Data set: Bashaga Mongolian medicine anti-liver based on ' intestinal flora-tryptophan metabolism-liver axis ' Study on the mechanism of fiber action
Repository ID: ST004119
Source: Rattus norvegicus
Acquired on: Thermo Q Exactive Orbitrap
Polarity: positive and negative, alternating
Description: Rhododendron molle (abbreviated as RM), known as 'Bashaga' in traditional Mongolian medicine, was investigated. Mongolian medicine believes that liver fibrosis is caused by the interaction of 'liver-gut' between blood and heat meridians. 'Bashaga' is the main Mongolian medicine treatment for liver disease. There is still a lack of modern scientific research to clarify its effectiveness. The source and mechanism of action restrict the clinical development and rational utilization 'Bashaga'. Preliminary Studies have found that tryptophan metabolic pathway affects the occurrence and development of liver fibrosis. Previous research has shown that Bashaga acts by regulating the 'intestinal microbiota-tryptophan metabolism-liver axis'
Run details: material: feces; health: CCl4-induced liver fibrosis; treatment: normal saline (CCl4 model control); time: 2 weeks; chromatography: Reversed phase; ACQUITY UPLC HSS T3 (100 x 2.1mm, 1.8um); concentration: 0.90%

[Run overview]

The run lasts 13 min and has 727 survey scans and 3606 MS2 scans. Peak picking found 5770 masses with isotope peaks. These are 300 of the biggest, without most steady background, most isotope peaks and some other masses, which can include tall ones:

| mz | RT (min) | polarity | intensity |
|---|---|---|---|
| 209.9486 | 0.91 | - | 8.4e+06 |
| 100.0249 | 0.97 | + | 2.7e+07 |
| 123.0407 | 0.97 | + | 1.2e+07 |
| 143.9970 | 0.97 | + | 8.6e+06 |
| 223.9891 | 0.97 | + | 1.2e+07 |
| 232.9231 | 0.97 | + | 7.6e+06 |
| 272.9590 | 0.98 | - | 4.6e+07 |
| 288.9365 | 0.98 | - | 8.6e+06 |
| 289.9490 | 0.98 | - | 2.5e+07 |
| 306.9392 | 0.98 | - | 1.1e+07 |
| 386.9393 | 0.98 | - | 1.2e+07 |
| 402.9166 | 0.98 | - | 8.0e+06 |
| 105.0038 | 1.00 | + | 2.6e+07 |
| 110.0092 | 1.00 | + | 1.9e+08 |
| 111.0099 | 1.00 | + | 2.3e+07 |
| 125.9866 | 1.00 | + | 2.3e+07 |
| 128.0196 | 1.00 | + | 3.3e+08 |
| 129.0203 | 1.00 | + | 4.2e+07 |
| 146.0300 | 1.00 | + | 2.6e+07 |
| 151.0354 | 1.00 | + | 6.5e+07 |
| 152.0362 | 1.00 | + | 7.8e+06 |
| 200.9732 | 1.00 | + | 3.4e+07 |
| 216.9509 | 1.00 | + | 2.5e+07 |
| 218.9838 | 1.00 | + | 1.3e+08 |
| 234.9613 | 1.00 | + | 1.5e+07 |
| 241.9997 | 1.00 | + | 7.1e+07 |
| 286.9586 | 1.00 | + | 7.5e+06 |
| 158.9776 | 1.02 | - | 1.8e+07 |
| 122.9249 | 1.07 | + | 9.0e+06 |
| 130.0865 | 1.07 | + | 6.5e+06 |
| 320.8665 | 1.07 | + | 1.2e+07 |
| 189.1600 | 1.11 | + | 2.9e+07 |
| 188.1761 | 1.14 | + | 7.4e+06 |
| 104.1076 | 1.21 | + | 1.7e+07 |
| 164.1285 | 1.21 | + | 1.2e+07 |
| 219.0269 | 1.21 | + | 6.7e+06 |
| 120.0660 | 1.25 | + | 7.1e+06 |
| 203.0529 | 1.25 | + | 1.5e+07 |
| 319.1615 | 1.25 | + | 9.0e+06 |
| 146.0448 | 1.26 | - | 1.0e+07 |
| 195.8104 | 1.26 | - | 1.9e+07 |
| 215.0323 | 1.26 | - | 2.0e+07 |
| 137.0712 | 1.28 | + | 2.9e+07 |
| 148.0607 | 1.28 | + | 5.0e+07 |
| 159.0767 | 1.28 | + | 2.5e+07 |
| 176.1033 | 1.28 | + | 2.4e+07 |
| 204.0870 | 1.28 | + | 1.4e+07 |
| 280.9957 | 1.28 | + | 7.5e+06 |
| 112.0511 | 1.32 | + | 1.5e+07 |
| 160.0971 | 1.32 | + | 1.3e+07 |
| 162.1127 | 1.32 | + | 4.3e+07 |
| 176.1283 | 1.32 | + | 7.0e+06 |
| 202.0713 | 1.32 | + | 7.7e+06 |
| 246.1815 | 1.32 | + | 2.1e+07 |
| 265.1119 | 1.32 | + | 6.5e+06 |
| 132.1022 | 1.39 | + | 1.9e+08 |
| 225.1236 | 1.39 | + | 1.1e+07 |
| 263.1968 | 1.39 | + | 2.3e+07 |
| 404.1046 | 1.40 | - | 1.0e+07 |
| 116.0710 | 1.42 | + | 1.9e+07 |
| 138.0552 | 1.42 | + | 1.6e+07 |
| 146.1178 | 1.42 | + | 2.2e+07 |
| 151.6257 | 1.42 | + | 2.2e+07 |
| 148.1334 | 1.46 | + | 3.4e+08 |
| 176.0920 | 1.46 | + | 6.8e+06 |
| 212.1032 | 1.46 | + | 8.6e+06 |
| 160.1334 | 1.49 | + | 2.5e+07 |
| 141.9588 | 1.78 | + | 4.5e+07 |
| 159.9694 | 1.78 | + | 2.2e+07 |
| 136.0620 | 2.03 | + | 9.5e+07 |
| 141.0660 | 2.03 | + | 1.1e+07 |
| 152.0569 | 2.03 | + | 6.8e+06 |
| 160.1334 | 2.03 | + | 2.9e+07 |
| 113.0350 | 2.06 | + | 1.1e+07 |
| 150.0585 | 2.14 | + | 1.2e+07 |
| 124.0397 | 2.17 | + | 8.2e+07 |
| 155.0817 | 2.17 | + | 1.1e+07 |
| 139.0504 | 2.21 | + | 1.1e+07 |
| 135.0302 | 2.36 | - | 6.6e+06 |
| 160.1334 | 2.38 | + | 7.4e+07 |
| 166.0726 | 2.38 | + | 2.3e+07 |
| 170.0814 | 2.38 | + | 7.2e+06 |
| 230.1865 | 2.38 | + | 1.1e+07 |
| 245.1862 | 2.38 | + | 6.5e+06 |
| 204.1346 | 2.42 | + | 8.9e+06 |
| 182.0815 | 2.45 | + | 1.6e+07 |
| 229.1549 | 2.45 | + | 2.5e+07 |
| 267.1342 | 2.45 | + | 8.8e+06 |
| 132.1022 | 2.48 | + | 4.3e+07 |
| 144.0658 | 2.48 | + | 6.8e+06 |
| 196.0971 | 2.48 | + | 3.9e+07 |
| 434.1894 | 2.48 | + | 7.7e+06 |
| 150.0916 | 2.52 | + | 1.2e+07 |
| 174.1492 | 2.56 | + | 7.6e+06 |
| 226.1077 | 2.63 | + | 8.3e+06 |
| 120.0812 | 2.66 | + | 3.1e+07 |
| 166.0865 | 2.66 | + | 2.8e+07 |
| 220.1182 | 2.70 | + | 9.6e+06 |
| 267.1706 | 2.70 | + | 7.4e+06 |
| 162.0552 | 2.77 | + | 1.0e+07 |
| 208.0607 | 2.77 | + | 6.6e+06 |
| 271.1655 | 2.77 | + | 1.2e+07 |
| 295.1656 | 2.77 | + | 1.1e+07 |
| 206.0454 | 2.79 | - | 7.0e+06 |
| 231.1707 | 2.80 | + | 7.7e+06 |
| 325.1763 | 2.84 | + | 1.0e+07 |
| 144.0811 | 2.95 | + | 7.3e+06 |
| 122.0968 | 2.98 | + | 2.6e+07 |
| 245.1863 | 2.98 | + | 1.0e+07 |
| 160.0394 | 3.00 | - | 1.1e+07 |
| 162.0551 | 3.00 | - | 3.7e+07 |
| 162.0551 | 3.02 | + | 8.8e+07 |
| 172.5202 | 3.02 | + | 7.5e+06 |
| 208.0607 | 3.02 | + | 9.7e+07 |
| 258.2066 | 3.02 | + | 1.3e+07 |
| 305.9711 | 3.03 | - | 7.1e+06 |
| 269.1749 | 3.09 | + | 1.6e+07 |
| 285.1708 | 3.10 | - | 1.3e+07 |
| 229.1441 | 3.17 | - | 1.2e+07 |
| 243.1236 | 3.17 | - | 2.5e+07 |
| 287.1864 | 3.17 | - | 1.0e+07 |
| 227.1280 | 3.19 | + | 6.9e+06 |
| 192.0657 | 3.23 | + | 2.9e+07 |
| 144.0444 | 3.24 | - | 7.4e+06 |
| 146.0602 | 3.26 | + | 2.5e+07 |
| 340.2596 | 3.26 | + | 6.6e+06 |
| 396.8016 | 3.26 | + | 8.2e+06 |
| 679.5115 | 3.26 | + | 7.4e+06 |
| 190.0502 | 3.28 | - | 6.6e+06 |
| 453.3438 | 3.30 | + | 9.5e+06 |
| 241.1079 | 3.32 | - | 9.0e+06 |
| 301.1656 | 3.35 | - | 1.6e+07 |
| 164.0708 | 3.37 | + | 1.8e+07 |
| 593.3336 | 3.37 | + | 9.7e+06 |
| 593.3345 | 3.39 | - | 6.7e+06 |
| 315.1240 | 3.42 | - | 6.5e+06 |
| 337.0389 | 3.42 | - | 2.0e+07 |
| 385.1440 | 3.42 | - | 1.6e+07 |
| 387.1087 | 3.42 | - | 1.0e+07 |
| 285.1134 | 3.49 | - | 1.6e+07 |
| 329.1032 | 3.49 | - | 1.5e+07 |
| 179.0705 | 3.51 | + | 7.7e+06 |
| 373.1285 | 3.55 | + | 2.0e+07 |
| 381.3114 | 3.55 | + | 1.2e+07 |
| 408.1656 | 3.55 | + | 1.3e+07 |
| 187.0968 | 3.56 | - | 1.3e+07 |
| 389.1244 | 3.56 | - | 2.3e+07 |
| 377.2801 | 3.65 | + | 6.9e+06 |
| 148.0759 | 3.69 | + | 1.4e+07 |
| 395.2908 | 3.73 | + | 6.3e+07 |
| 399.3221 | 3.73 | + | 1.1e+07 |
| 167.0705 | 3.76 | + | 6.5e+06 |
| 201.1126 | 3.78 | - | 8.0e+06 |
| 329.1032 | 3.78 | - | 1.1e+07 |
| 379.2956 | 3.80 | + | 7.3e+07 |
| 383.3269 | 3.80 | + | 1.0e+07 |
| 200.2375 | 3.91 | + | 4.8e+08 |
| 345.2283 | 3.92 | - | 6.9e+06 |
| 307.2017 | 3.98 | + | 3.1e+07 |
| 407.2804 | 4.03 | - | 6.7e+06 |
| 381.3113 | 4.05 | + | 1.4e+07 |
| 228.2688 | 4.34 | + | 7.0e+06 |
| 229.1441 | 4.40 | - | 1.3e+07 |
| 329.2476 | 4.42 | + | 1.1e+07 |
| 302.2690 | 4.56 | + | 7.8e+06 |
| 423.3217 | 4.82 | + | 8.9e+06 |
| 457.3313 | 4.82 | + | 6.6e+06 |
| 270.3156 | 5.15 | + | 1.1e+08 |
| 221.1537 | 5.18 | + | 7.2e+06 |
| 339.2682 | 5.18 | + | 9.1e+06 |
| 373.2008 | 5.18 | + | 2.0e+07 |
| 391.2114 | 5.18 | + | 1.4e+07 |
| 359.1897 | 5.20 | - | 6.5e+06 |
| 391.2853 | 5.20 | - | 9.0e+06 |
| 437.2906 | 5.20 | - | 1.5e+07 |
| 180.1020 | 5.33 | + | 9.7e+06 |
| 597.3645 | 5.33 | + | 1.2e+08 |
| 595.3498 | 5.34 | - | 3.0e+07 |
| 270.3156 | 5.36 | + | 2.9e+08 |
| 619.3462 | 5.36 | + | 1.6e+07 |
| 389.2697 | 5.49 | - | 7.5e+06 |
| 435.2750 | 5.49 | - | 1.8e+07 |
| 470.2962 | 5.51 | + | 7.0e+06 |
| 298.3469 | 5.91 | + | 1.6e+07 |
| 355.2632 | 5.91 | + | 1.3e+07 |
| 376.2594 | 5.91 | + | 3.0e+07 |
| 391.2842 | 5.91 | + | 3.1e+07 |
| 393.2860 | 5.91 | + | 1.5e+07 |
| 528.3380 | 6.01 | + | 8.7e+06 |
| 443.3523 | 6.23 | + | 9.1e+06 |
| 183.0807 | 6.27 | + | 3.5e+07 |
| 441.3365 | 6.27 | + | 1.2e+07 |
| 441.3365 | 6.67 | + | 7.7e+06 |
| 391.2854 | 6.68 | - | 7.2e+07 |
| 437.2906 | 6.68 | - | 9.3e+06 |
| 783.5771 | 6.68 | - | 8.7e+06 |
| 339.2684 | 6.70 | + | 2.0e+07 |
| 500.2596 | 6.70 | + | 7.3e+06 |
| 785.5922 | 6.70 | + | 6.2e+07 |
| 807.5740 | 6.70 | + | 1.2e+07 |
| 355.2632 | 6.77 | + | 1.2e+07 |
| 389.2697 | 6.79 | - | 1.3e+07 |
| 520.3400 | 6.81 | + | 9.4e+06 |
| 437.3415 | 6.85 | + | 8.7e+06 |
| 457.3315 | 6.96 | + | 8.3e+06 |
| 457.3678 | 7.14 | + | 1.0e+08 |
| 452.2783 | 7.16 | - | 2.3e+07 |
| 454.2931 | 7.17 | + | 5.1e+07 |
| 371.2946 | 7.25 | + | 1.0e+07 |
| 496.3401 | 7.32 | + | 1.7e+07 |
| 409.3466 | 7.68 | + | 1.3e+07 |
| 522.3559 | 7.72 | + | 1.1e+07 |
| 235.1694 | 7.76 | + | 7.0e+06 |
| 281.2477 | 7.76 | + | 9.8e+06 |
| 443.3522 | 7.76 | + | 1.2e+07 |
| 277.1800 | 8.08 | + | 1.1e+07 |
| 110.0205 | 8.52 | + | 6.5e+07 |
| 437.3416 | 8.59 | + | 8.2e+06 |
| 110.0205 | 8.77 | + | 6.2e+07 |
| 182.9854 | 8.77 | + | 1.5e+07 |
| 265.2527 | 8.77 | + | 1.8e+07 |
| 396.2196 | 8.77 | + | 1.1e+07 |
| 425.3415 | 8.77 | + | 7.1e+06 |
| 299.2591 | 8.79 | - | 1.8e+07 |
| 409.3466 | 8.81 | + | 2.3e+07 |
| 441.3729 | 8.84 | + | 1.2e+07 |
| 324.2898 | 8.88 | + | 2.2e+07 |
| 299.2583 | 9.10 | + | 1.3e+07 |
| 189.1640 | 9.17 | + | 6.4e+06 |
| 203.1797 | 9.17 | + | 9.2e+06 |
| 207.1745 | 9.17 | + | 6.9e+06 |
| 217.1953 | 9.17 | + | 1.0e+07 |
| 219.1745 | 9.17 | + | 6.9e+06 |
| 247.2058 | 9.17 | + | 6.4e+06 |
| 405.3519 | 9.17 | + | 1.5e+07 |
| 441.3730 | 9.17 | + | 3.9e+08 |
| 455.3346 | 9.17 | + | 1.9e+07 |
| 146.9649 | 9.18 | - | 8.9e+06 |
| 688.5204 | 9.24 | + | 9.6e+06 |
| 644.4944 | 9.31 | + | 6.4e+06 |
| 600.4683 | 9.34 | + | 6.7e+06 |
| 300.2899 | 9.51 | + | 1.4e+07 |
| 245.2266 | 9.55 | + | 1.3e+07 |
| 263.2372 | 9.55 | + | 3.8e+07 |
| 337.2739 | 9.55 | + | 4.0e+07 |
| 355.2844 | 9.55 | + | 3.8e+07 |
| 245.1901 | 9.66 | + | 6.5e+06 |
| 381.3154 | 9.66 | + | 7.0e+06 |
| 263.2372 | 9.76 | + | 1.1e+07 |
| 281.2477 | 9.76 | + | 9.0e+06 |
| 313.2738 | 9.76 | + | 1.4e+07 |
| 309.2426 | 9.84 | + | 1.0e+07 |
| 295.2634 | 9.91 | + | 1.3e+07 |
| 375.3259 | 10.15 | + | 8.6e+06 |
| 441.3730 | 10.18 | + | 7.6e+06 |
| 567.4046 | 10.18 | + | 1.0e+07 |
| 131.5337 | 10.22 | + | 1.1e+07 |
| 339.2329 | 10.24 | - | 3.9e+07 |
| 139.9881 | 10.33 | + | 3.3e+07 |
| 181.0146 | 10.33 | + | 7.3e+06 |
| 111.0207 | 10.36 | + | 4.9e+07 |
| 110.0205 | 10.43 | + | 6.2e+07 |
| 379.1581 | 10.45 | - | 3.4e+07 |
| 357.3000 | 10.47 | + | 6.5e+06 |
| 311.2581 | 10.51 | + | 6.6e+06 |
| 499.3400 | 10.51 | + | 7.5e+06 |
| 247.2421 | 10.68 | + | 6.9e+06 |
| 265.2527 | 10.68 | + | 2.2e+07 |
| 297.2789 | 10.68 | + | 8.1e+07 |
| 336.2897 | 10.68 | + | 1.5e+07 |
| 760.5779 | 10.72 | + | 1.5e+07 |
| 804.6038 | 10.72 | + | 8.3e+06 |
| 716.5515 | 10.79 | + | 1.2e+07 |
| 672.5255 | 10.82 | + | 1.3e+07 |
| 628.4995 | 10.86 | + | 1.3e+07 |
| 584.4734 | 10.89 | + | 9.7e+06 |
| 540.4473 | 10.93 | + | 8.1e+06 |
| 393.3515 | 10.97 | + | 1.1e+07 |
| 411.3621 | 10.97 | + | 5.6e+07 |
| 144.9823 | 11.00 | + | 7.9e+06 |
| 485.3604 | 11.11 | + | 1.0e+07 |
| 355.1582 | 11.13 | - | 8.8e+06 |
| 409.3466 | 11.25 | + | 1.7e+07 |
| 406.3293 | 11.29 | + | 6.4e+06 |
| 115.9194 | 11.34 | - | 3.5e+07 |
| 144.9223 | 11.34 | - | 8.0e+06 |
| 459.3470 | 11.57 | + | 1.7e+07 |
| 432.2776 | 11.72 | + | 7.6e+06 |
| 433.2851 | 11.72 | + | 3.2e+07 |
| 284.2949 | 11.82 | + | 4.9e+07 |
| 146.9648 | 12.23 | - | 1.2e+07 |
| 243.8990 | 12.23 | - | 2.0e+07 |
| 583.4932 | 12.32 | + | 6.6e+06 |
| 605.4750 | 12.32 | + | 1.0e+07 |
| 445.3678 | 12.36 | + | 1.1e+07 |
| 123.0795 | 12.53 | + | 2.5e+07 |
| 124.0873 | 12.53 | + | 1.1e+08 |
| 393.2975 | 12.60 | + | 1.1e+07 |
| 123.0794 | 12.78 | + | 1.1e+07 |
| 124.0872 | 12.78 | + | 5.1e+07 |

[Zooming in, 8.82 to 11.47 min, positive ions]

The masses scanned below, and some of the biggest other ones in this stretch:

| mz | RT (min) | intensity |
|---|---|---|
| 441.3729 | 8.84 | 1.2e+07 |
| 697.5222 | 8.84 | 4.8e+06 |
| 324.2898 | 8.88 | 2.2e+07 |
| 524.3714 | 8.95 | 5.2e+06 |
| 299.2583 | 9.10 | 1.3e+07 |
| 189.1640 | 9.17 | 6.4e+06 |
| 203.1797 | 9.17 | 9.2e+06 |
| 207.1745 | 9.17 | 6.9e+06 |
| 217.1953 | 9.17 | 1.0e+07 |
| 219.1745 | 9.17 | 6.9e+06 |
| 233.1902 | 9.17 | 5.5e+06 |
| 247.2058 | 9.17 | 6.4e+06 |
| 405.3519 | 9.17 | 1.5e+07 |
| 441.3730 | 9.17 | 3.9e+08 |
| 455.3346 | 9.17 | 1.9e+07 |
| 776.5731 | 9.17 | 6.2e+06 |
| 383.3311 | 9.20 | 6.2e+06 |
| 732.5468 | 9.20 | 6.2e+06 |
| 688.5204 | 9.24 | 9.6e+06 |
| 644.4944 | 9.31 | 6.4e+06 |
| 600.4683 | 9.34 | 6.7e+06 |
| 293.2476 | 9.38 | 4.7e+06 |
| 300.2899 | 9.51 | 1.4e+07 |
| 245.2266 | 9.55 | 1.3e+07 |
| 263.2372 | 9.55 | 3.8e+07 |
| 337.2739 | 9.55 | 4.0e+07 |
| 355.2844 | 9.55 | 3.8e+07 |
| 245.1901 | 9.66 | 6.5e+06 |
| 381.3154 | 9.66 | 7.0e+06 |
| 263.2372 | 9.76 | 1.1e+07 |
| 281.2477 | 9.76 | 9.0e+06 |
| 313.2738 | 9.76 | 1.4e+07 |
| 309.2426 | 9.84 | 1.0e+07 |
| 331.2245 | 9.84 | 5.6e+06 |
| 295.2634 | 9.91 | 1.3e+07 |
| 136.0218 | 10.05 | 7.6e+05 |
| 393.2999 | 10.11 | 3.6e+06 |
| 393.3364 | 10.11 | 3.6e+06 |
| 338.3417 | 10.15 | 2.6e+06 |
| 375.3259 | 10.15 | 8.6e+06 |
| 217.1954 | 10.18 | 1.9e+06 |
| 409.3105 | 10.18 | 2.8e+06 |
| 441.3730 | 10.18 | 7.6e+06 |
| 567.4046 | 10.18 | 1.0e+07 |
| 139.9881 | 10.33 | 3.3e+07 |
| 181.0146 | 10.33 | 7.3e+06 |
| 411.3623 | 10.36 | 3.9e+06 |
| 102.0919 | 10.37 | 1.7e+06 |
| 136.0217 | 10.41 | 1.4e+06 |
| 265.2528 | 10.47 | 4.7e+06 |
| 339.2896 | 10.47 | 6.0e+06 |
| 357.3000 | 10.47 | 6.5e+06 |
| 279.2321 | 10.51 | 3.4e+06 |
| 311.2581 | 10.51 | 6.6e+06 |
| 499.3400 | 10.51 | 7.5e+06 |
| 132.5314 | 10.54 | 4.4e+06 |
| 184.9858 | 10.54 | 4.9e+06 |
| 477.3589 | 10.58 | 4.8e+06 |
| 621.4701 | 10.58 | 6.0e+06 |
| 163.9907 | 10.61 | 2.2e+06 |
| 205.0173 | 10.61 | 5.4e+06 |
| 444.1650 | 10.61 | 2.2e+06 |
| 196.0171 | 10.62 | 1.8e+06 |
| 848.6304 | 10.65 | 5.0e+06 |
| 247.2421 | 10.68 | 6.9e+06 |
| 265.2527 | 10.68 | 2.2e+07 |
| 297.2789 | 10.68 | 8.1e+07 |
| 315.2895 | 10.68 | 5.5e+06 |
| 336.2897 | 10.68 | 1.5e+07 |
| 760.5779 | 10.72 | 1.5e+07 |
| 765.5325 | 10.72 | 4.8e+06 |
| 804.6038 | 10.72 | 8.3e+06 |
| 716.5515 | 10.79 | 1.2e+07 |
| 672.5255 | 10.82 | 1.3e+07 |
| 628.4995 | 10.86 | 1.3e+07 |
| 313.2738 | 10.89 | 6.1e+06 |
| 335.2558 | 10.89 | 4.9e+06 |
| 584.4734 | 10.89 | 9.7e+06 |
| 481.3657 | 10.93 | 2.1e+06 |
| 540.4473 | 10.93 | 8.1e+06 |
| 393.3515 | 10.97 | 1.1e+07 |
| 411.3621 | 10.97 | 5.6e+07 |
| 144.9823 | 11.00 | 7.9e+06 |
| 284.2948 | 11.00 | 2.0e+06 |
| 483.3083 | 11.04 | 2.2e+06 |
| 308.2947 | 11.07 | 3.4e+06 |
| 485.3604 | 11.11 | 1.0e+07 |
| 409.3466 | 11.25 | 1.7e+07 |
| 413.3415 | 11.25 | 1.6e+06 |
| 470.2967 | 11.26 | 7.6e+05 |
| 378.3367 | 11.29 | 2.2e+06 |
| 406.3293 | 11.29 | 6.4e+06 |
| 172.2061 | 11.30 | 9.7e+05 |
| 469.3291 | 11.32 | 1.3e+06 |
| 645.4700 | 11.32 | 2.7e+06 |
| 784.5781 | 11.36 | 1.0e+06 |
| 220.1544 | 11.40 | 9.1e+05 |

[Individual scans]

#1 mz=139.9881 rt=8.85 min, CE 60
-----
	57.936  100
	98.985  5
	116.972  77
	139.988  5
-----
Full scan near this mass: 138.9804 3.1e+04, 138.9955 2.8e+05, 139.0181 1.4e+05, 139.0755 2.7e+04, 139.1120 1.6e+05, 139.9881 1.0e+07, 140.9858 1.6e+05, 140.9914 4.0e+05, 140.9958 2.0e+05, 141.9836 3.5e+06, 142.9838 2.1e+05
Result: Likely inorganic or metal-containing ion.

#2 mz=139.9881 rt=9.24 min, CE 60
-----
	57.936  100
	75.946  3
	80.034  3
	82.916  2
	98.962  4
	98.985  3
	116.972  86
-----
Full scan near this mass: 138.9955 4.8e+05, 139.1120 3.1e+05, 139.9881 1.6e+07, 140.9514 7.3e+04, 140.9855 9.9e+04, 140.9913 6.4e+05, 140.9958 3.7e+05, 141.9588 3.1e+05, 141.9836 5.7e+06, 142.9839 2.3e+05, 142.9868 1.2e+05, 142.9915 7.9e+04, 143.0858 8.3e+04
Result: Likely inorganic or metal-containing ion.

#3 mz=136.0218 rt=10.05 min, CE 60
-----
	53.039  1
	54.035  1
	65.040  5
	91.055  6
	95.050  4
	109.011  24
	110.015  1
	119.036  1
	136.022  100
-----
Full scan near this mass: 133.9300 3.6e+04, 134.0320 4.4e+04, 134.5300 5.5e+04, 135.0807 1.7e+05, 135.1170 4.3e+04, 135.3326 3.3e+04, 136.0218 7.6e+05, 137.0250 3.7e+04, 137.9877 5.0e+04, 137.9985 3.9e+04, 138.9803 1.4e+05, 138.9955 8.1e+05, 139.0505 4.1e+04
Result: Composition C7H6NS+; not identified further.
Fragment ions: 65.040: C5H5+; 109.011: C6H5S+; 136.022: precursor

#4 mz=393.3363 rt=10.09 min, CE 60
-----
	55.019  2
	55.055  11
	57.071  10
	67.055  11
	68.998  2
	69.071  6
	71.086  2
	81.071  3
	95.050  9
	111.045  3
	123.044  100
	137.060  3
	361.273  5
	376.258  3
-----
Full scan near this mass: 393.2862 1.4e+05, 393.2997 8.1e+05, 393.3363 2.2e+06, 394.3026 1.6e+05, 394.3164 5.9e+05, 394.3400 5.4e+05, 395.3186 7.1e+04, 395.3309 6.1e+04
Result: Ion C25H45O3+, likely [M+H]+ of C25H44O3; structure open.
Fragment ions: 55.055: C4H7+; 57.071: C4H9+; 67.055: C5H7+; 69.071: C5H9+; 95.050: C6H7O+; 123.044: C7H7O2+
Candidates for C25H44O3 [M+H]+, with the chance of each: 5-(2-hydroxynonadecyl)benzene-1,3-diol, CCCCCCCCCCCCCCCCCC(O)Cc1cc(O)cc(O)c1 (in silico) (0.10); not listed (0.90)

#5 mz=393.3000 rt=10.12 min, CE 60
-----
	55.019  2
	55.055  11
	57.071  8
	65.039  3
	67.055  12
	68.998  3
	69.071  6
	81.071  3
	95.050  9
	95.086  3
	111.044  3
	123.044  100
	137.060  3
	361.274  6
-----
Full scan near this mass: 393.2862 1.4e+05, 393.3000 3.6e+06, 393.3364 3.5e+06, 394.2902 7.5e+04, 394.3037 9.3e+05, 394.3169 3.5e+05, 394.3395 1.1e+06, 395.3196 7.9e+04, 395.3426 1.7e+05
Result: Ion C24H41O4+, likely [M+H]+ of C24H40O4; structure open.
Fragment ions: 55.055: C4H7+; 57.071: C4H9+; 67.055: C5H7+; 69.071: C5H9+; 95.050: C6H7O+; 123.044: C7H7O2+

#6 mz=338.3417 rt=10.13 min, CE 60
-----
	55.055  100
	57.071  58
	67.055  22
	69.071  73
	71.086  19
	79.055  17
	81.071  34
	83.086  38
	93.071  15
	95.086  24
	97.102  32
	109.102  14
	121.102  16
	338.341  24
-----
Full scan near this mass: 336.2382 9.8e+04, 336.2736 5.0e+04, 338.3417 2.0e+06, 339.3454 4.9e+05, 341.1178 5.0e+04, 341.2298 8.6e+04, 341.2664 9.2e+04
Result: Ion C22H44NO+, likely [M+H]+ of C22H43NO; structure open.
Fragment ions: 55.055: C4H7+; 57.071: C4H9+; 67.055: C5H7+; 69.071: C5H9+; 71.086: C5H11+; 79.055: C6H7+; 81.071: C6H9+; 83.086: C6H11+; 93.071: C7H9+; 95.086: C7H11+; 97.102: C7H13+; 109.102: C8H13+; 121.102: C9H13+; 338.341: precursor

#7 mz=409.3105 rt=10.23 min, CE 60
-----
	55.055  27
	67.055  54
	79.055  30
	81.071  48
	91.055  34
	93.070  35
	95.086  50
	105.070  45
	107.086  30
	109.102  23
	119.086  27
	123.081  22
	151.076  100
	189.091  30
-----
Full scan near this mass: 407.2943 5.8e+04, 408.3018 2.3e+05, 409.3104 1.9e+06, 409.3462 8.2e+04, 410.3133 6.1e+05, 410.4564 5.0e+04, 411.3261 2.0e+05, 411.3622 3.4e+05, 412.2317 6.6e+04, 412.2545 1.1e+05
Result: Composition C28H41O2+; not identified further. Likely class: Prenol lipids.
Fragment ions: 55.055: C4H7+; 67.055: C5H7+; 79.055: C6H7+; 81.071: C6H9+; 91.055: C7H7+; 93.070: C7H9+; 95.086: C7H11+; 105.070: C8H9+; 107.086: C8H11+; 109.102: C8H13+; 119.086: C9H11+; 123.081: C8H11O+; 151.076: C9H11O2+; 189.091: C12H13O2+

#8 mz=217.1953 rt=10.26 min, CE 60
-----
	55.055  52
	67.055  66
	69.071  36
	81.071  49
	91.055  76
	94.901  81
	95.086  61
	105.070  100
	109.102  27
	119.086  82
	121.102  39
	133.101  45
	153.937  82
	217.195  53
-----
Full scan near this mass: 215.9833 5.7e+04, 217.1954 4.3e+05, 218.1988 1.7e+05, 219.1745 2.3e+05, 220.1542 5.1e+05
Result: Composition C16H25+; not identified further.
Fragment ions: 55.055: C4H7+; 67.055: C5H7+; 69.071: C5H9+; 81.071: C6H9+; 91.055: C7H7+; 95.086: C7H11+; 105.070: C8H9+; 109.102: C8H13+; 119.086: C9H11+; 121.102: C9H13+; 133.101: C10H13+; 217.195: precursor

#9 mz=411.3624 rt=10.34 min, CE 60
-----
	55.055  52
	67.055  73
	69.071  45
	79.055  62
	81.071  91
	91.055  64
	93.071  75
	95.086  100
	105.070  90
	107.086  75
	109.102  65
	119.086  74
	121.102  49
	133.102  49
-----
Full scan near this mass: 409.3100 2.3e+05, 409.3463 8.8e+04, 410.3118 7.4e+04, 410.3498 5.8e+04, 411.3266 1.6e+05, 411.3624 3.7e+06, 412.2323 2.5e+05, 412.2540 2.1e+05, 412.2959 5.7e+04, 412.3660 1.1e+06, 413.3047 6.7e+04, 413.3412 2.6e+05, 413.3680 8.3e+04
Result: Composition C29H47O+; not identified further.
Fragment ions: 55.055: C4H7+; 67.055: C5H7+; 69.071: C5H9+; 79.055: C6H7+; 81.071: C6H9+; 91.055: C7H7+; 93.071: C7H9+; 95.086: C7H11+; 105.070: C8H9+; 107.086: C8H11+; 109.102: C8H13+; 119.086: C9H11+; 121.102: C9H13+; 133.102: C10H13+

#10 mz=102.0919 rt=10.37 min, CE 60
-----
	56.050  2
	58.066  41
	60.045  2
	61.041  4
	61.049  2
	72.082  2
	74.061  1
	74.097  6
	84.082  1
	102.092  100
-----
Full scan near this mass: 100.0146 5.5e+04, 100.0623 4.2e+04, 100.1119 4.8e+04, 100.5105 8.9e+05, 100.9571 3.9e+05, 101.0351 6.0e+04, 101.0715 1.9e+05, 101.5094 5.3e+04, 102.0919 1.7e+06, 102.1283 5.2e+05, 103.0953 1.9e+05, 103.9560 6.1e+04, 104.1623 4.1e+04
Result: Composition C5H12NO+; not identified further.
Fragment ions: 56.050: C3H6N+; 58.066: C3H8N+; 60.045: C2H6NO+; 72.082: C4H10N+; 74.097: C4H12N+; 102.092: precursor

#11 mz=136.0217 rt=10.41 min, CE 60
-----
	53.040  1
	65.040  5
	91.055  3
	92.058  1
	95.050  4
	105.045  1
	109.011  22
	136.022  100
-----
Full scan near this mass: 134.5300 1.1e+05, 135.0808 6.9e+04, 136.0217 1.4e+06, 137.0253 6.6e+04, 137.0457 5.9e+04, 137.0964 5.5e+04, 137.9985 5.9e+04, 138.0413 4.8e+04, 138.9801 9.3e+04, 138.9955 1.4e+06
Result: Composition C7H6NS+; not identified further. Likely class: Benzothiazoles.
Fragment ions: 65.040: C5H5+; 109.011: C6H5S+; 136.022: precursor

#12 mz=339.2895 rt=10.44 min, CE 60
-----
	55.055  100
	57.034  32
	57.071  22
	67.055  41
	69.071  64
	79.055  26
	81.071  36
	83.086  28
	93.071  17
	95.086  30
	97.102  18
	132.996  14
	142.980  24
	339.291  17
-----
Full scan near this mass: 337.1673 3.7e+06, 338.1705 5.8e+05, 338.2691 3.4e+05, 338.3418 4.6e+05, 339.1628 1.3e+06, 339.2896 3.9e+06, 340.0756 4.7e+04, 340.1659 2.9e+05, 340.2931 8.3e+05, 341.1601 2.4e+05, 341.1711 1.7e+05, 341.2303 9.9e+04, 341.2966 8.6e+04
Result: Ion C21H39O3+, likely [M+H-H2O]+ of C21H40O4; structure open. Likely class: Glycerolipids.
Fragment ions: 55.055: C4H7+; 57.034: C3H5O+; 57.071: C4H9+; 67.055: C5H7+; 69.071: C5H9+; 79.055: C6H7+; 81.071: C6H9+; 83.086: C6H11+; 93.071: C7H9+; 95.086: C7H11+; 97.102: C7H13+; 339.291: precursor

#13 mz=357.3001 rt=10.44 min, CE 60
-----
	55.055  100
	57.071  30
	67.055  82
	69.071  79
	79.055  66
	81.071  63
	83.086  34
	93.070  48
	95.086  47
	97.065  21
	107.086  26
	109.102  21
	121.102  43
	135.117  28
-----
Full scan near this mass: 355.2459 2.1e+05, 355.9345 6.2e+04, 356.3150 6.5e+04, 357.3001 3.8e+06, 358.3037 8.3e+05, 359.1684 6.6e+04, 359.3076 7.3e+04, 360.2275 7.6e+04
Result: Comes out with scan 12, and the two masses fit one molecule, C21H40O4, as [M+H-H2O]+ there and [M+H]+ here. A weak lead: MG 18:1, C21H40O4, [M+H]+.
Fragment ions: 55.055: C4H7+; 57.071: C4H9+; 67.055: C5H7+; 69.071: C5H9+; 79.055: C6H7+; 81.071: C6H9+; 83.086: C6H11+; 93.070: C7H9+; 95.086: C7H11+; 97.065: C6H9O+; 107.086: C8H11+; 109.102: C8H13+; 121.102: C9H13+; 135.117: C10H15+

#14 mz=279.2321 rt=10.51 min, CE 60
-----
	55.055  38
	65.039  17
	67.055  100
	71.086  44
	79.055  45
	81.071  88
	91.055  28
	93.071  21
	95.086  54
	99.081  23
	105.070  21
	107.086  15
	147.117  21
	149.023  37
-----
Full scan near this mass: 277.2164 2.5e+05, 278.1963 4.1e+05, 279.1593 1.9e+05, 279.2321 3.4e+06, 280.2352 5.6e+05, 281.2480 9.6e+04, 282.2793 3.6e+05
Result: Composition C18H31O2+; not identified further. Likely class: Fatty Acyls.
Fragment ions: 55.055: C4H7+; 65.039: C5H5+; 67.055: C5H7+; 71.086: C5H11+; 79.055: C6H7+; 81.071: C6H9+; 91.055: C7H7+; 93.071: C7H9+; 95.086: C7H11+; 99.081: C6H11O+; 105.070: C8H9+; 107.086: C8H11+; 147.117: C11H15+

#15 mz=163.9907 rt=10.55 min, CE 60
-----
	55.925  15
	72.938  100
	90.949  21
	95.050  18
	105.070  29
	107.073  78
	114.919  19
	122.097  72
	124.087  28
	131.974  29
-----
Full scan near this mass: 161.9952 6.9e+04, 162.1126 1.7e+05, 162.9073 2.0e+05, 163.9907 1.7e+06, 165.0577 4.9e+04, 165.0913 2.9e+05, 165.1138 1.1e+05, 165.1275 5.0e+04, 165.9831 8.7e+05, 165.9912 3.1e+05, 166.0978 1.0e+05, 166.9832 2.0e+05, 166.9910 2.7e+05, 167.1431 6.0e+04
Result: No confident match or formula.

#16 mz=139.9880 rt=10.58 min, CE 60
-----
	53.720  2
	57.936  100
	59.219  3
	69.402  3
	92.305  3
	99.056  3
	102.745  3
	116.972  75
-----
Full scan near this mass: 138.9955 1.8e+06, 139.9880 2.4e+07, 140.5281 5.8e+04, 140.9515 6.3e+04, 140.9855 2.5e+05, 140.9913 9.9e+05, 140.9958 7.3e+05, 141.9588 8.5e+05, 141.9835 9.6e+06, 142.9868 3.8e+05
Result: Likely inorganic or metal-containing ion.

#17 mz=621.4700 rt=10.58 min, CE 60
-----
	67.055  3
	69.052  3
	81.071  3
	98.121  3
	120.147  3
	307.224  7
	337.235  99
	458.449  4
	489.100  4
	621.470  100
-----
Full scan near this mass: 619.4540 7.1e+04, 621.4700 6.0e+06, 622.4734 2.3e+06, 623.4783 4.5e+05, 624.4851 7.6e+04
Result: Tentative composition C35H66NaO7+.

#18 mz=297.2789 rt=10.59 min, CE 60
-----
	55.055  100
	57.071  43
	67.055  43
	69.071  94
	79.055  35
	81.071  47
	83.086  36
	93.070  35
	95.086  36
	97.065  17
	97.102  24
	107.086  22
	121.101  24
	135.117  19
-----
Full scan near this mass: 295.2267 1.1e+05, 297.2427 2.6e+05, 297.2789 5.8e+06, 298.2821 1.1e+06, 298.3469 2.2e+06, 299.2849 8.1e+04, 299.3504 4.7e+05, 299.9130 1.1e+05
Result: A weak lead: FA 18:1 methyl ester, C19H36O2, [M+H]+.
Fragment ions: 55.055: C4H7+; 57.071: C4H9+; 67.055: C5H7+; 69.071: C5H9+; 79.055: C6H7+; 81.071: C6H9+; 83.086: C6H11+; 93.070: C7H9+; 95.086: C7H11+; 97.065: C6H9O+; 97.102: C7H13+; 107.086: C8H11+; 121.101: C9H13+; 135.117: C10H15+

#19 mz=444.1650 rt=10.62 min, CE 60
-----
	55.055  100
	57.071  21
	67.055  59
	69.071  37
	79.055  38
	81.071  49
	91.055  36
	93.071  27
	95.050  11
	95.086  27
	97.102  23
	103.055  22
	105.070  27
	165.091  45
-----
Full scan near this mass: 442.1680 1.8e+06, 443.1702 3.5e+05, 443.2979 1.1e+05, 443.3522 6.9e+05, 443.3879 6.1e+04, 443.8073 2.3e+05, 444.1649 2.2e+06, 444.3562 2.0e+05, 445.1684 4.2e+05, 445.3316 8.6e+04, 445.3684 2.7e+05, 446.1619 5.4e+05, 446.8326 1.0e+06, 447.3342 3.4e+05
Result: Low-mass fragments fit 105.070 C8H9+, 103.055 C8H7+, 97.102 C7H13+, 95.086 C7H11+, 95.050 C6H7O+, 93.071 C7H9+, 91.055 C7H7+, 81.071 C6H9+, 79.055 C6H7+, 69.071 C5H9+. Commonly read as 91.055 (benzyl or tropylium), though other structures fit.

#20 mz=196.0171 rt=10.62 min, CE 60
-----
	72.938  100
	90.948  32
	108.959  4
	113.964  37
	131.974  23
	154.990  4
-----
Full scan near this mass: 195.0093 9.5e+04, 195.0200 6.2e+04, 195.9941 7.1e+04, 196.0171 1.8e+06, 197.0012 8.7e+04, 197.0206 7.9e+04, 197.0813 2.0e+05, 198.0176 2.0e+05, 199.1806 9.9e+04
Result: Likely inorganic or metal-containing ion.

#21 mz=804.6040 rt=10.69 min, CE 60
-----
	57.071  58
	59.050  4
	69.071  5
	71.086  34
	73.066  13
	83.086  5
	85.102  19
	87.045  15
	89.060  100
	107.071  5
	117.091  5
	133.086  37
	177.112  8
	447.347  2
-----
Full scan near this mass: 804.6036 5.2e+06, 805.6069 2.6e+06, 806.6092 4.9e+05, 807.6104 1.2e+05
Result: Tentatively CCCCCCCCCCCCCCOCCOCCOCCOCCOCCOCCOCCOCCOCCOCCOCCOCCOCCO or a related isomer (C40H82O14, [M+NH4]+). Likely class: Organooxygen compounds.
Fragment ions: 57.071: C4H9+; 59.050: C3H7O+; 69.071: C5H9+; 71.086: C5H11+; 73.066: C4H9O+; 83.086: C6H11+; 85.102: C6H13+; 87.045: C4H7O2+; 89.060: C4H9O2+; 107.071: C4H11O3+; 117.091: C6H13O2+; 133.086: C6H13O3+

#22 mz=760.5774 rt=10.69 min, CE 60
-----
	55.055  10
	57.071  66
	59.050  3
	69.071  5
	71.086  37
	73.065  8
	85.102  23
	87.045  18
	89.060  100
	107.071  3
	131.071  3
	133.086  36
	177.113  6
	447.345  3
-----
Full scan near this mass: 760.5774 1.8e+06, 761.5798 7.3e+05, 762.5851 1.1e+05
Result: Tentatively CCCCCCCCCCCCCCOCCOCCOCCOCCOCCOCCOCCOCCOCCOCCOCCOCCO or a related isomer (C38H78O13, [M+NH4]+). Likely class: Organooxygen compounds.
Fragment ions: 55.055: C4H7+; 57.071: C4H9+; 69.071: C5H9+; 71.086: C5H11+; 73.065: C4H9O+; 85.102: C6H13+; 87.045: C4H7O2+; 89.060: C4H9O2+; 133.086: C6H13O3+; 177.113: C8H17O4+

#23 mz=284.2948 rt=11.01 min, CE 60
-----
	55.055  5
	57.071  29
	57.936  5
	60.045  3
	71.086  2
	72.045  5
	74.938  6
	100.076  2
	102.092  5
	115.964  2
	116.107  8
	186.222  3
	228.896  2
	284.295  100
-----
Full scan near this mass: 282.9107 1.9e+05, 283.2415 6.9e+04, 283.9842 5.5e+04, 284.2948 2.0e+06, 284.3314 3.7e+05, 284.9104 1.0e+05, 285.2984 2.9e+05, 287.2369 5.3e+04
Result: Tentatively N,N-dimethylhexadecanamide, CCCCCCCCCCCCCCCC(=O)N(C)C or a related isomer (C18H37NO, [M+H]+). Likely class: Fatty Acyls.
Fragment ions: 55.055: C4H7+; 57.071: C4H9+; 60.045: C2H6NO+; 71.086: C5H11+; 72.045: C3H6NO+; 100.076: C5H10NO+; 102.092: C5H12NO+; 116.107: C6H14NO+; 186.222: C12H28N+; 284.295: precursor

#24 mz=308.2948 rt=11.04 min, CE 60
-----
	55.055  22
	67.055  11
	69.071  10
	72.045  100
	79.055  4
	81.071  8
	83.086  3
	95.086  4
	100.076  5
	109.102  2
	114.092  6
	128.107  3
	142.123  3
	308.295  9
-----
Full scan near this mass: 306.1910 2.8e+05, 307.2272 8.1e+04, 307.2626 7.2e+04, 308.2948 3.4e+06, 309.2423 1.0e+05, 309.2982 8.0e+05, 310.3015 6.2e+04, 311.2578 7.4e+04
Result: A weak lead: FA 18:2 amide of dimethylamine, C20H37NO, [M+H]+.
Fragment ions: 55.055: C4H7+; 67.055: C5H7+; 69.071: C5H9+; 72.045: C3H6NO+; 81.071: C6H9+; 95.086: C7H11+; 100.076: C5H10NO+; 114.092: C6H12NO+; 308.295: precursor

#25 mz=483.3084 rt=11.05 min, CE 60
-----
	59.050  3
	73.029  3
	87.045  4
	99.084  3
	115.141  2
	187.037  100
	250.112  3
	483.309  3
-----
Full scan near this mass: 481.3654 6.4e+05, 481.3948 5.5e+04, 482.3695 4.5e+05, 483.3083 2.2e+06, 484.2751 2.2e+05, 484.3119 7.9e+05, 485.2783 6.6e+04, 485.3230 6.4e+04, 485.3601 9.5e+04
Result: Not annotated.

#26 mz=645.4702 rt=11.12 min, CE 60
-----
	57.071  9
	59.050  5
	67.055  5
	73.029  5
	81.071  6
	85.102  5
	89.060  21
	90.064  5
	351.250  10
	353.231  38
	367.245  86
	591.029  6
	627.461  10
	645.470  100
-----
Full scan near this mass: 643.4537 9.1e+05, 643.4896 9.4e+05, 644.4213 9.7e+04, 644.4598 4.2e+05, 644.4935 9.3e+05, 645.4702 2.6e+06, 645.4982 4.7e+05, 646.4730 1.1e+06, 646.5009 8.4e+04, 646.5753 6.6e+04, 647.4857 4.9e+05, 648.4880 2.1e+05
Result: Tentative composition C37H66NaO7+.

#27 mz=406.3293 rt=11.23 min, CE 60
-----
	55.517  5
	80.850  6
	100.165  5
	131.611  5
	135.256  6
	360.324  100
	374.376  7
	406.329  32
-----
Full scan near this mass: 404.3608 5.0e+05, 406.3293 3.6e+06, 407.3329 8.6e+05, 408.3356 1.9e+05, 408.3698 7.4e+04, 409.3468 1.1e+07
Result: Composition C23H45NNaO3+; not identified further. A better scan would help confirm this.

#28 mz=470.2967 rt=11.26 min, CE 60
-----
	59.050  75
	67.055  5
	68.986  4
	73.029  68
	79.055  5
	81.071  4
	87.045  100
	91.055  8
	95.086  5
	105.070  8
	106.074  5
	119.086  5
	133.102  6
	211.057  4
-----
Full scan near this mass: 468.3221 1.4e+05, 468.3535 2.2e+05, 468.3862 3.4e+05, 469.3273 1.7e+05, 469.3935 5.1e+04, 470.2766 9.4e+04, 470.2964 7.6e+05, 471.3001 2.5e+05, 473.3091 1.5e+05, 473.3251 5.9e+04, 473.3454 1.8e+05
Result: Tentative composition C21H44NO10+.
Fragment ions: 59.050: C3H7O+; 67.055: C5H7+; 73.029: C3H5O2+; 79.055: C6H7+; 87.045: C4H7O2+; 91.055: C7H7+; 95.086: C7H11+; 105.070: C8H9+; 119.086: C9H11+; 133.102: C10H13+

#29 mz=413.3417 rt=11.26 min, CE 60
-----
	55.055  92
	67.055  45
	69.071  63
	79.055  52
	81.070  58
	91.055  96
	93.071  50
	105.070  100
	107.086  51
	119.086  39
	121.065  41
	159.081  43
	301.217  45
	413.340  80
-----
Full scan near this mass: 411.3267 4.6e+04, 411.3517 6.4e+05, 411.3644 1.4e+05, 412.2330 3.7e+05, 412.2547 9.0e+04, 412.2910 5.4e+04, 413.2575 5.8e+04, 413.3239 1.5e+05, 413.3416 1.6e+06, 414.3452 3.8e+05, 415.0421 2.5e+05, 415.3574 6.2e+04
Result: Low-mass fragments fit 121.065 C8H9O+, 119.086 C9H11+, 107.086 C8H11+, 105.070 C8H9+, 93.071 C7H9+, 91.055 C7H7+, 81.070 C6H9+, 79.055 C6H7+. Commonly read as 91.055 (benzyl or tropylium), though other structures fit.

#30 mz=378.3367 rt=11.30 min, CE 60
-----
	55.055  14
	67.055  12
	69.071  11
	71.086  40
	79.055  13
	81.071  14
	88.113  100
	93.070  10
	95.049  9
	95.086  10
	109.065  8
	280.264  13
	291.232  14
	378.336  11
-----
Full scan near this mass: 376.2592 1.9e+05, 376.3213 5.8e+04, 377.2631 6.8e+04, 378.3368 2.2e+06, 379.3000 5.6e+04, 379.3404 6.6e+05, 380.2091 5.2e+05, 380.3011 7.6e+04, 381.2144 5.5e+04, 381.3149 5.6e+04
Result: Ion C24H44NO2+, likely [M+H]+ of C24H43NO2; structure open.
Fragment ions: 55.055: C4H7+; 67.055: C5H7+; 69.071: C5H9+; 71.086: C5H11+; 79.055: C6H7+; 81.071: C6H9+; 88.113: C5H14N+; 93.070: C7H9+; 95.049: C6H7O+; 95.086: C7H11+; 109.065: C7H9O+; 378.336: precursor

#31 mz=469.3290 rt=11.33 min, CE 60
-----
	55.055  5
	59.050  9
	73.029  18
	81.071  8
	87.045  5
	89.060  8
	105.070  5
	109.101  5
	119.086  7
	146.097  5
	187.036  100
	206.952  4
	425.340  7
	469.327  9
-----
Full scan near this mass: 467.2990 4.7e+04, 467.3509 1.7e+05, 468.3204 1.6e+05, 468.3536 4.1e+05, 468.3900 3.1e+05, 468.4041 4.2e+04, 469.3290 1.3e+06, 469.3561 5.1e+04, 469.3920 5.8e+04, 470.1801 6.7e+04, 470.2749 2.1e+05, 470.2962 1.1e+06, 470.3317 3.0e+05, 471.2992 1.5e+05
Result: Low-mass fragments fit 146.097 C10H12N+, 119.086 C9H11+, 105.070 C8H9+, 89.060 C4H9O2+, 87.045 C4H7O2+, 81.071 C6H9+, 73.029 C3H5O2+.

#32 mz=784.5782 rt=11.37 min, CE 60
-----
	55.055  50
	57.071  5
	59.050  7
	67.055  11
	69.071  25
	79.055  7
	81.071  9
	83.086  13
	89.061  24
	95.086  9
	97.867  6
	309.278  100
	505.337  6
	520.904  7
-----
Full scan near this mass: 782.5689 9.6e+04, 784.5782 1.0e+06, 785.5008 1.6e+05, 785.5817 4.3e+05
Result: Ion C40H82NO13+, likely [M+NH4]+ of C40H78O13; structure open.
Fragment ions: 55.055: C4H7+; 57.071: C4H9+; 59.050: C3H7O+; 67.055: C5H7+; 69.071: C5H9+; 79.055: C6H7+; 81.071: C6H9+; 83.086: C6H11+; 89.061: C4H9O2+; 95.086: C7H11+
Candidates for C40H78O13 [M+NH4]+, with the chance of each: CCCCCCCCC=CCCCCCCCC(=O)OCCOCCOCCOCCOCCOCCOCCOCCOCCOCCOCCO (in silico) (0.21); not listed (0.79)

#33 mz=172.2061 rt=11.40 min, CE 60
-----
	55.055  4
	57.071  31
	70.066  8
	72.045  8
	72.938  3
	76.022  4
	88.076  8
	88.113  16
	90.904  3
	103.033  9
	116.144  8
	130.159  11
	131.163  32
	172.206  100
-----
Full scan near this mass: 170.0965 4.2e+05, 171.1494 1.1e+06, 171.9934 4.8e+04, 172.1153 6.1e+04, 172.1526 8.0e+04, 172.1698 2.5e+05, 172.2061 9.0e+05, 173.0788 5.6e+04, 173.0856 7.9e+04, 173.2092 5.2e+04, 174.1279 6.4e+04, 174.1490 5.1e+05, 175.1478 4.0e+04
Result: Ion C11H26N+, likely [M+H]+ of C11H25N; structure open. Likely class: Organonitrogen compounds.
Fragment ions: 55.055: C4H7+; 57.071: C4H9+; 88.113: C5H14N+; 116.144: C7H18N+; 130.159: C8H20N+; 172.206: precursor
Candidates for C11H25N [M+H]+, with the chance of each: Iproheptine, CC(C)CCCC(C)NC(C)C (0.40); 3-methyl-N-pentan-2-ylpentan-2-amine, CCCC(C)NC(C)C(C)CC (0.05); undecan-1-amine, CCCCCCCCCCCN (0.03); not listed (0.52)

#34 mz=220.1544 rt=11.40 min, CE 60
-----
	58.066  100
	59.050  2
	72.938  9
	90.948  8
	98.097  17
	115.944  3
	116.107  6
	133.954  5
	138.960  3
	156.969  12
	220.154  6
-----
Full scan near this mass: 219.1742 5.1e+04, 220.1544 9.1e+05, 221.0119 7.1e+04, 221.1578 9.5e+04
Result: Composition C10H22NO4+; not identified further.
Fragment ions: 58.066: C3H8N+; 98.097: C6H12N+; 116.107: C6H14NO+; 220.154: precursor

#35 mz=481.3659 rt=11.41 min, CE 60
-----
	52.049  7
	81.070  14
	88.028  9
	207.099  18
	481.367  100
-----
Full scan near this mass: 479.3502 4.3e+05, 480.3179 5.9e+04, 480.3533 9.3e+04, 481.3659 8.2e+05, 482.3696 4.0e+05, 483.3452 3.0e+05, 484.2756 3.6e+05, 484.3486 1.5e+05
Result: Tentative composition C30H50NaO3+. A better scan would help confirm this.
Fragment ions: 81.070: C6H9+; 207.099: C10H16NaO3+; 481.367: precursor

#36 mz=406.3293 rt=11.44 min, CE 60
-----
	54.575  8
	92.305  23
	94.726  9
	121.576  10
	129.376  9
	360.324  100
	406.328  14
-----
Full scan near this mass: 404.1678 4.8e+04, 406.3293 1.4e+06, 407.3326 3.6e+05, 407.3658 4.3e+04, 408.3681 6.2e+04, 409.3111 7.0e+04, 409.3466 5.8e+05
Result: Composition C23H45NNaO3+; not identified further. A better scan would help confirm this.

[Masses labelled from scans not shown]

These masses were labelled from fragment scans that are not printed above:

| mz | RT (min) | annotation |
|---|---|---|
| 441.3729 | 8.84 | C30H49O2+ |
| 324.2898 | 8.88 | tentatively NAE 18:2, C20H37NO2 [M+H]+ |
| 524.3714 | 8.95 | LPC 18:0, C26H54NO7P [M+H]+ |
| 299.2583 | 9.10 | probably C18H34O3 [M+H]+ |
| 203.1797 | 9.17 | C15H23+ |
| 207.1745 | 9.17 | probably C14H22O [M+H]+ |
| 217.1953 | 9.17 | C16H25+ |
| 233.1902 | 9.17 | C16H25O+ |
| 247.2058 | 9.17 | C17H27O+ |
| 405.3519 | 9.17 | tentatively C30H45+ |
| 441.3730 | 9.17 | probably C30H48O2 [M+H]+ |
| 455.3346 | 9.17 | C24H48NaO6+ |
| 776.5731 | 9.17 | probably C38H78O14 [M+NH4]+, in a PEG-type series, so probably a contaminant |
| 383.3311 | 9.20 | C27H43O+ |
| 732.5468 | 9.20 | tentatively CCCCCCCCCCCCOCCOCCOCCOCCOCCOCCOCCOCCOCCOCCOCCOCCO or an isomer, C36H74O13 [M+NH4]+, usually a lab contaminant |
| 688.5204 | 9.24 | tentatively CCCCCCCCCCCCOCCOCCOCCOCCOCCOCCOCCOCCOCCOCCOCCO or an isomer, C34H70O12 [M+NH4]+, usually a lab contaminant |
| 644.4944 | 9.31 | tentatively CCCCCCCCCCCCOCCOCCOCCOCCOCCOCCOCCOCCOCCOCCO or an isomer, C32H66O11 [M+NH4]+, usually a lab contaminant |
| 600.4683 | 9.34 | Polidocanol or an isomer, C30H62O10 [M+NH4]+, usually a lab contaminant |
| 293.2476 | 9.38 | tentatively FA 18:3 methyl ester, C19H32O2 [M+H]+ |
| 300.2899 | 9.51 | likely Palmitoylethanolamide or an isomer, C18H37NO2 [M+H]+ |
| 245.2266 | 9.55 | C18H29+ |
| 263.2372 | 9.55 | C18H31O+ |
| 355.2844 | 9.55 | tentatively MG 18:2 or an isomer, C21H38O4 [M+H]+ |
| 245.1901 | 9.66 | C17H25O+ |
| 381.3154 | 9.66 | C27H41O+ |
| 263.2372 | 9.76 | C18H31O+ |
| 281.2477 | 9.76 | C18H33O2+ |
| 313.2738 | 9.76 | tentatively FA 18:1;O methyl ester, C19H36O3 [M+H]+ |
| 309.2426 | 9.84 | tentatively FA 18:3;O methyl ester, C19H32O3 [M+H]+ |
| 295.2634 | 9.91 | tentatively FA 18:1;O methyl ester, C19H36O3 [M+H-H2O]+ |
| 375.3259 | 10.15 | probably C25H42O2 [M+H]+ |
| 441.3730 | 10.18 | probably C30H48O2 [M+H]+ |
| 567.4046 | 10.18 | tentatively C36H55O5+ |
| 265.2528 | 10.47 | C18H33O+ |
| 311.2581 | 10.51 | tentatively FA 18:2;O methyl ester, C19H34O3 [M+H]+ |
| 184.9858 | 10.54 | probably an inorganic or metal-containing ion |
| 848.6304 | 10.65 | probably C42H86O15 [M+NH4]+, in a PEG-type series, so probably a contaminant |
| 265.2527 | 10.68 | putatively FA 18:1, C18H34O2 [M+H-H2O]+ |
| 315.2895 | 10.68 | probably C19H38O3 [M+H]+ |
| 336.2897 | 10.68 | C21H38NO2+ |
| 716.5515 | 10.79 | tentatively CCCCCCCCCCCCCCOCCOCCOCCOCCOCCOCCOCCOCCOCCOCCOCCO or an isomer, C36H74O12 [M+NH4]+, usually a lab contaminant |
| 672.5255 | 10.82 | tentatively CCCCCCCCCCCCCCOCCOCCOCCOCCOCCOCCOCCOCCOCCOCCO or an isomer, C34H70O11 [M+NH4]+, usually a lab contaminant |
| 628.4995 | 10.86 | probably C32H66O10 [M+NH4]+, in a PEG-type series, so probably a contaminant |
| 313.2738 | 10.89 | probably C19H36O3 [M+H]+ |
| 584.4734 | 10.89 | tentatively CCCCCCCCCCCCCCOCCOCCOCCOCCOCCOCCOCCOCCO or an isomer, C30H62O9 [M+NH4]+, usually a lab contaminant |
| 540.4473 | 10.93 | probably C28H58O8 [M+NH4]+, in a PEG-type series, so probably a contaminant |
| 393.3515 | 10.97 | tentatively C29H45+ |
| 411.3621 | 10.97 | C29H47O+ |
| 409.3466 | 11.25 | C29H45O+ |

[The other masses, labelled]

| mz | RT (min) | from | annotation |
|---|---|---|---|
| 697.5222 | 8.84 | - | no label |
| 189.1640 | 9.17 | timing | probably [M+H-H2O]+ of the molecule that gives 207.1745 (C14H22O) |
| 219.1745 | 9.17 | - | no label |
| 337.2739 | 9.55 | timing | probably [M+H-H2O]+ of the molecule that gives 355.2844 (tentatively MG 18:2 or an isomer) |
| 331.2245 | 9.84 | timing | probably [M+Na]+ of the molecule that gives 309.2426 (tentatively FA 18:3;O methyl ester) |
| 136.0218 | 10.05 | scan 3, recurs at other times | C7H6NS+ (perhaps background, or a peak's tail) |
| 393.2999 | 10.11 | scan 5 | probably C24H40O4 [M+H]+ |
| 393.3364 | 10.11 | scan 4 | probably C25H44O3 [M+H]+ |
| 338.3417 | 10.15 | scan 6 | probably C22H43NO [M+H]+ |
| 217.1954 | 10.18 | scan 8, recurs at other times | C16H25+ (perhaps background, or a peak's tail) |
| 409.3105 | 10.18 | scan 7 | C28H41O2+ |
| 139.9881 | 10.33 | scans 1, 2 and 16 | probably an inorganic or metal-containing ion |
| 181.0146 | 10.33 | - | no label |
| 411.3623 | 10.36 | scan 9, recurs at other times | C29H47O+ (perhaps background, or a peak's tail) |
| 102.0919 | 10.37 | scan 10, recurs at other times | C5H12NO+ (perhaps background, or a peak's tail) |
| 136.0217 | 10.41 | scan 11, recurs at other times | C7H6NS+ (perhaps background, or a peak's tail) |
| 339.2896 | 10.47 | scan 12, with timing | probably [M+H-H2O]+ of the molecule that gives 357.3000 (tentatively MG 18:1) |
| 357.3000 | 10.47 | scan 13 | tentatively MG 18:1, C21H40O4 [M+H]+ |
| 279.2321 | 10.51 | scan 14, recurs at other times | C18H31O2+ (perhaps background, or a peak's tail) |
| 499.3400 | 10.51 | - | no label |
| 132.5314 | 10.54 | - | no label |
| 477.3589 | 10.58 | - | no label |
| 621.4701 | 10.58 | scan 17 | tentatively C35H66NaO7+ |
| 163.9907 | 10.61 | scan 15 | no label |
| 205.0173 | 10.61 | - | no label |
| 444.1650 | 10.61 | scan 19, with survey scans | probably an isotope peak of 442.1679 |
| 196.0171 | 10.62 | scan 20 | probably an inorganic or metal-containing ion |
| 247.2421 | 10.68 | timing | probably [M+H-2H2O]+ of the molecule that gives 265.2527 (putatively FA 18:1) |
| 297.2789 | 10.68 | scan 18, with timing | tentatively FA 18:1 methyl ester, C19H36O2 [M+H]+, though it may just be [M+H-H2O]+ of the molecule that gives 315.2895 (C19H38O3) |
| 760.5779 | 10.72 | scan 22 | tentatively CCCCCCCCCCCCCCOCCOCCOCCOCCOCCOCCOCCOCCOCCOCCOCCOCCO or an isomer, C38H78O13 [M+NH4]+, usually a lab contaminant |
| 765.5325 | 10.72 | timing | probably [M+Na]+ of the molecule that gives 760.5779 (C38H78O13), usually a lab contaminant |
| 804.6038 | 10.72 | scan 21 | tentatively CCCCCCCCCCCCCCOCCOCCOCCOCCOCCOCCOCCOCCOCCOCCOCCOCCOCCO or an isomer, C40H82O14 [M+NH4]+, usually a lab contaminant |
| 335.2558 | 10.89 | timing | probably [M+Na]+ of the molecule that gives 313.2738 (C19H36O3) |
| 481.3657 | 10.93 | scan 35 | tentatively C30H50NaO3+ |
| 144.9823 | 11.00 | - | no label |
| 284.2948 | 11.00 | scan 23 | tentatively N,N-dimethylhexadecanamide or an isomer, C18H37NO [M+H]+, usually a lab contaminant |
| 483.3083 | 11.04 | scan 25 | no label |
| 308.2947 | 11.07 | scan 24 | tentatively FA 18:2 amide of dimethylamine, C20H37NO [M+H]+ |
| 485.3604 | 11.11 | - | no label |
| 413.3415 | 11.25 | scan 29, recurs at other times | no label (perhaps background, or a peak's tail) |
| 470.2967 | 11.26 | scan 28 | tentatively C21H44NO10+ |
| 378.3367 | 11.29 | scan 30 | probably C24H43NO2 [M+H]+ |
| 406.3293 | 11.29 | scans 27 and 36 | probably C23H45NNaO3+ |
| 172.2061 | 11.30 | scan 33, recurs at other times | probably C11H25N [M+H]+ (perhaps background, or a peak's tail) |
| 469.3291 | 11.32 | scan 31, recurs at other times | no label (perhaps background, or a peak's tail) |
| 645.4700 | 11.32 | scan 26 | tentatively C37H66NaO7+ |
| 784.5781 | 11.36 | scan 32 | probably C40H78O13 [M+NH4]+ |
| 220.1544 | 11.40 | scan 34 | C10H22NO4+ |

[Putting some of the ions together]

- At 9.17 min, 2 masses probably come from one molecule, C14H22O: 207.1745 [M+H]+ and 189.1640 [M+H-H2O]+.
- At 9.55 min, 2 masses probably come from one molecule, tentatively MG 18:2 or an isomer (C21H38O4): 355.2844 [M+H]+ and 337.2739 [M+H-H2O]+.
- At 9.84 min, 2 masses probably come from one molecule, tentatively FA 18:3;O methyl ester (C19H32O3): 309.2426 [M+H]+ and 331.2245 [M+Na]+.
- At 10.47 min, 2 masses probably come from one molecule, tentatively MG 18:1 (C21H40O4): 357.3000 [M+H]+ and 339.2896 [M+H-H2O]+.
- At 10.68 min, 2 masses probably come from one molecule, putatively FA 18:1 (C18H34O2): 265.2527 [M+H-H2O]+ and 247.2421 [M+H-2H2O]+.
- At 10.72 min, 2 masses probably come from one molecule, tentatively CCCCCCCCCCCCCCOCCOCCOCCOCCOCCOCCOCCOCCOCCOCCOCCOCCO or an isomer (C38H78O13), usually a lab contaminant: 760.5779 [M+NH4]+ and 765.5325 [M+Na]+.
- At 10.89 min, 2 masses probably come from one molecule, C19H36O3: 313.2738 [M+H]+ and 335.2558 [M+Na]+.